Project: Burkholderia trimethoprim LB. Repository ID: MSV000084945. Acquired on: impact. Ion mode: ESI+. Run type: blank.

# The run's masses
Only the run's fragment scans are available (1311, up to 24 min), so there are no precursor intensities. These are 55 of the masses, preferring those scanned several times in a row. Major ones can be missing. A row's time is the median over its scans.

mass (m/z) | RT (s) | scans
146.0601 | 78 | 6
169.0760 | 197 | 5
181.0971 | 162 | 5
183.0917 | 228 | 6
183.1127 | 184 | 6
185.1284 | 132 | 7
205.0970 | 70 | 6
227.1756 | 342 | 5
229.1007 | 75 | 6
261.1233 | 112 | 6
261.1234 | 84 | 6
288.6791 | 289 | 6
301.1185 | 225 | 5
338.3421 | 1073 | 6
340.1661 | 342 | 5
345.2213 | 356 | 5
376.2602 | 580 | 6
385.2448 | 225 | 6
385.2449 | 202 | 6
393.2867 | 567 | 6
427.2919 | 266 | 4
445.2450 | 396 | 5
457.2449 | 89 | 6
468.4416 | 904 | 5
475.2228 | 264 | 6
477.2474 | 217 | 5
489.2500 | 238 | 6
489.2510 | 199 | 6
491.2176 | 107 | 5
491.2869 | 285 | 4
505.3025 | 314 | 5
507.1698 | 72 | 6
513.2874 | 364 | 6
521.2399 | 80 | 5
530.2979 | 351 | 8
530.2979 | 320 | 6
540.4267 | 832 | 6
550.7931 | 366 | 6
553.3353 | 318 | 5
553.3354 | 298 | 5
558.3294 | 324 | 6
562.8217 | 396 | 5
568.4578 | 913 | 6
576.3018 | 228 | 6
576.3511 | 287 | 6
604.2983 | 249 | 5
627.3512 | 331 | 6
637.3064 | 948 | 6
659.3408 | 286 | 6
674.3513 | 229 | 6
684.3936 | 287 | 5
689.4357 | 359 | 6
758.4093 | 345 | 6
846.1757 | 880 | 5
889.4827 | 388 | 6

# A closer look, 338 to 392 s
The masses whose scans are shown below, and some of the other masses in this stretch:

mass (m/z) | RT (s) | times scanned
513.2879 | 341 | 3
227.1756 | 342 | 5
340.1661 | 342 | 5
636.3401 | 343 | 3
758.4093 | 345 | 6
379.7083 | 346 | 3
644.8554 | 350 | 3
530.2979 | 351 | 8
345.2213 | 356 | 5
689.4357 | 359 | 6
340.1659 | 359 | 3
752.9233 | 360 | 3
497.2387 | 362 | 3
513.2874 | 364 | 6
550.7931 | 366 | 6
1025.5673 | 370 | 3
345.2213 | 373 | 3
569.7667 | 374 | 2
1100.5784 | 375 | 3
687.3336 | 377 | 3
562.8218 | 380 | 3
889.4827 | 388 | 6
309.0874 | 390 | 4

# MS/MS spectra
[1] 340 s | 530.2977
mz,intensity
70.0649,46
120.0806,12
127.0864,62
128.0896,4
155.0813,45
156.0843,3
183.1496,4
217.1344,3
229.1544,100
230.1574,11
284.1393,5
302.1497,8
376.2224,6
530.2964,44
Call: C27H40N5O6+; most likely C27H39N5O6 as [M+H]+. No structure assigned. (p = 1.00). Class: Polypeptides.
Structure candidates for C27H39N5O6 [M+H]+, most likely first: CCC(C)C(NC(=O)C1CCCN1C(=O)C(Cc1ccccc1)NC(=O)C1CCCN1C(=O)CN)C(=O)O: 0.49; CC(C)CC(NC(=O)C1CCCN1C(=O)C(Cc1ccccc1)NC(=O)C1CCCN1C(=O)CN)C(=O)O: 0.21; none of these: 0.30
Peaks: 530.2964: C27H40N5O6+ (precursor); 376.2224: C20H30N3O4+; 302.1497: C16H20N3O3+; 284.1393: C16H18N3O2+; 229.1544: C11H21N2O3+; 183.1496: C10H19N2O+; 155.0813: C7H11N2O2+; 127.0864: C6H11N2O+; 120.0806: C8H10N+; 70.0649: C4H8N+

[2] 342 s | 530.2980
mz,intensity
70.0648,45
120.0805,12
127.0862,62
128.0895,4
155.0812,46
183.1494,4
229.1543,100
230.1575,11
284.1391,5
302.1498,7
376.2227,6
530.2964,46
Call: C27H40N5O6+; most likely C27H39N5O6 as [M+H]+. No structure assigned. (p = 1.00). Class: Polypeptides.
Structure candidates for C27H39N5O6 [M+H]+, most likely first: CCC(C)C(NC(=O)C1CCCN1C(=O)C(Cc1ccccc1)NC(=O)C1CCCN1C(=O)CN)C(=O)O: 0.49; CC(C)CC(NC(=O)C1CCCN1C(=O)C(Cc1ccccc1)NC(=O)C1CCCN1C(=O)CN)C(=O)O: 0.21; none of these: 0.30
Peaks: 530.2964: C27H40N5O6+ (precursor); 376.2227: C20H30N3O4+; 302.1498: C16H20N3O3+; 284.1391: C16H18N3O2+; 229.1543: C11H21N2O3+; 155.0812: C7H11N2O2+; 127.0862: C6H11N2O+; 120.0805: C8H10N+; 70.0648: C4H8N+

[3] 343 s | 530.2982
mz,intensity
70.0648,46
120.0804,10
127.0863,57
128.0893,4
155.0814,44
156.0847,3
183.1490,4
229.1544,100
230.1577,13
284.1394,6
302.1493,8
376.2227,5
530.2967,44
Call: C27H40N5O6+; most likely C27H39N5O6 as [M+H]+. No structure assigned. (p = 1.00). Class: Polypeptides.
Structure candidates for C27H39N5O6 [M+H]+, most likely first: CCC(C)C(NC(=O)C1CCCN1C(=O)C(Cc1ccccc1)NC(=O)C1CCCN1C(=O)CN)C(=O)O: 0.49; CC(C)CC(NC(=O)C1CCCN1C(=O)C(Cc1ccccc1)NC(=O)C1CCCN1C(=O)CN)C(=O)O: 0.21; none of these: 0.30
Peaks: 530.2967: C27H40N5O6+ (precursor); 376.2227: C20H30N3O4+; 302.1493: C16H20N3O3+; 284.1394: C16H18N3O2+; 229.1544: C11H21N2O3+; 155.0814: C7H11N2O2+; 127.0863: C6H11N2O+; 120.0804: C8H10N+; 70.0648: C4H8N+

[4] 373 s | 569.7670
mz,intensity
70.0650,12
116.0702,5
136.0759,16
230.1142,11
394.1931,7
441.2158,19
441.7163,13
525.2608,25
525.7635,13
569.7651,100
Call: Fragments with one fitting formula: 136.0759 C8H10NO+, 116.0702 C5H10NO2+, 70.0650 C4H8N+. Often a marker: 136.0759 (tyrosine immonium), 70.0650 (proline immonium); isomers are possible.

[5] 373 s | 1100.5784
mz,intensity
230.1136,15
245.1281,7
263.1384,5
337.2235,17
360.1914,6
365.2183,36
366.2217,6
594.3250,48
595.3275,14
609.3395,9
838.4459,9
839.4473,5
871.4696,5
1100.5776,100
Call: Composition C55H78N11O13+; not identified further. (p = 0.98). Class: Carboxylic acids and derivatives.
Peaks: 1100.5776: C55H78N11O13+ (precursor); 337.2235: C17H29N4O3+; 263.1384: C14H19N2O3+; 245.1281: C14H17N2O2+

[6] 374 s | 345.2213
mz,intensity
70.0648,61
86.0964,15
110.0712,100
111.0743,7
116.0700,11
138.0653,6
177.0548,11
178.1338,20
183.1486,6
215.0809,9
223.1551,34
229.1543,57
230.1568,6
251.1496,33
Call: Fragments with one fitting formula: 116.0700 C5H10NO2+, 110.0712 C5H8N3+, 86.0964 C5H12N+, 70.0648 C4H8N+. Often a marker: 110.0712 (histidine immonium), 70.0648 (proline immonium); isomers are possible.

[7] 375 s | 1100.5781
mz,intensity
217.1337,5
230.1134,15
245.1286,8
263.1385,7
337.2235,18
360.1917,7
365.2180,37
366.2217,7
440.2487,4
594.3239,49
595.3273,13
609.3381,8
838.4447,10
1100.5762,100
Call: Composition C55H78N11O13+; not identified further. (p = 0.98). Class: Carboxylic acids and derivatives.
Peaks: 1100.5762: C55H78N11O13+ (precursor); 337.2235: C17H29N4O3+; 263.1385: C14H19N2O3+; 245.1286: C14H17N2O2+; 230.1134: C9H16N3O4+; 217.1337: C13H17N2O+

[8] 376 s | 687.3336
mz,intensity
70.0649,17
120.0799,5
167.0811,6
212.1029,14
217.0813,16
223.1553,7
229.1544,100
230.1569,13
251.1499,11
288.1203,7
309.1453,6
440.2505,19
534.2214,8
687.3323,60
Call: Fragments with one fitting formula: 167.0811 C8H11N2O2+, 70.0649 C4H8N+. Often a marker: 70.0649 (proline immonium); isomers are possible.

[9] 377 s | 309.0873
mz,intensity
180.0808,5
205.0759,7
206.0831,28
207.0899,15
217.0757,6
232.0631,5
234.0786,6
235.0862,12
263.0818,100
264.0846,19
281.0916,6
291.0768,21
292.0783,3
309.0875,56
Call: Likely Flazin, O=C(O)c1cc2c([nH]c3ccccc32)c(-c2ccc(CO)o2)n1 (C17H12N2O4, [M+H]+). (p = 0.81). Class: Harmala alkaloids.
Structure candidates for C17H12N2O4 [M+H]+, most likely first: Flazin, O=C(O)c1cc2c([nH]c3ccccc32)c(-c2ccc(CO)o2)n1: 0.81; none of these: 0.19
Peaks: 309.0875: C17H13N2O4+ (precursor); 291.0768: C17H11N2O3+ (loss of H2O); 281.0916: C16H13N2O3+ (loss of CO); 263.0818: C16H11N2O2+ (loss of CH2O2); 235.0862: C15H11N2O+ (loss of C2H2O3); 217.0757: C15H9N2+ (loss of C2H4O4); 206.0831: C14H10N2+•; 205.0759: C14H9N2+; 180.0808: C13H10N+

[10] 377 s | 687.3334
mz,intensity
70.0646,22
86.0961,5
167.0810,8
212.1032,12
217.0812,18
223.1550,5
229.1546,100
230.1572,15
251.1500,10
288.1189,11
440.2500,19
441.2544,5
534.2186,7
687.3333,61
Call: Fragments with one fitting formula: 86.0961 C5H12N+, 70.0646 C4H8N+. Often a marker: 70.0646 (proline immonium); isomers are possible.

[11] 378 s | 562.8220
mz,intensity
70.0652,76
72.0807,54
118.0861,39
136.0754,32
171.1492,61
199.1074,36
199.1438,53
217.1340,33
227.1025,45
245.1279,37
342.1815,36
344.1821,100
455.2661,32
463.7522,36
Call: Fragments with one fitting formula: 171.1492 C9H19N2O+, 136.0754 C8H10NO+, 118.0861 C5H12NO2+, 72.0807 C4H10N+, 70.0652 C4H8N+. Often a marker: 136.0754 (tyrosine immonium), 70.0652 (proline immonium); isomers are possible.

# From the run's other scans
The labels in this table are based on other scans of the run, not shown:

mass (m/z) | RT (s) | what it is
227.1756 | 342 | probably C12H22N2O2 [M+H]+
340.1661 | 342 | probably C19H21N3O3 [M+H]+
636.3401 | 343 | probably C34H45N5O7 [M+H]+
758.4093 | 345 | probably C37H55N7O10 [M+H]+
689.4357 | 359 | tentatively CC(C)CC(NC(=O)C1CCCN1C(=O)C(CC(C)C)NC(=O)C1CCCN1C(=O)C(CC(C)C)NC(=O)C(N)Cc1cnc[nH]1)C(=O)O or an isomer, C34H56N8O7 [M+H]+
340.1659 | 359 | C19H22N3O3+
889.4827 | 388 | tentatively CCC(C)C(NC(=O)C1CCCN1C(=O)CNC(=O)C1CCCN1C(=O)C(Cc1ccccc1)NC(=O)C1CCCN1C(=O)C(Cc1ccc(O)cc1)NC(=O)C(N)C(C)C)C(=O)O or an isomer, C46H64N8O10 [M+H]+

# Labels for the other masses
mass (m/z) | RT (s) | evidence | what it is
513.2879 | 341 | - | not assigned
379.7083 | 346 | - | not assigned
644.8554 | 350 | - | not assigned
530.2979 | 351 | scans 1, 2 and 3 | probably C27H39N5O6 [M+H]+
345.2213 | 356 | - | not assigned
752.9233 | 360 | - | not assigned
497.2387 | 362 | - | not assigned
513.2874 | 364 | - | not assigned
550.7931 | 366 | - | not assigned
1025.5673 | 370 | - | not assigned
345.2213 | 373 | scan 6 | not assigned
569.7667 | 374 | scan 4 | not assigned
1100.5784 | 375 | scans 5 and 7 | C55H78N11O13+
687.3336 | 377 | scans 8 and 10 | not assigned
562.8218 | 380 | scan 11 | not assigned
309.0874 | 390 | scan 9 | likely Flazin, C17H12N2O4 [M+H]+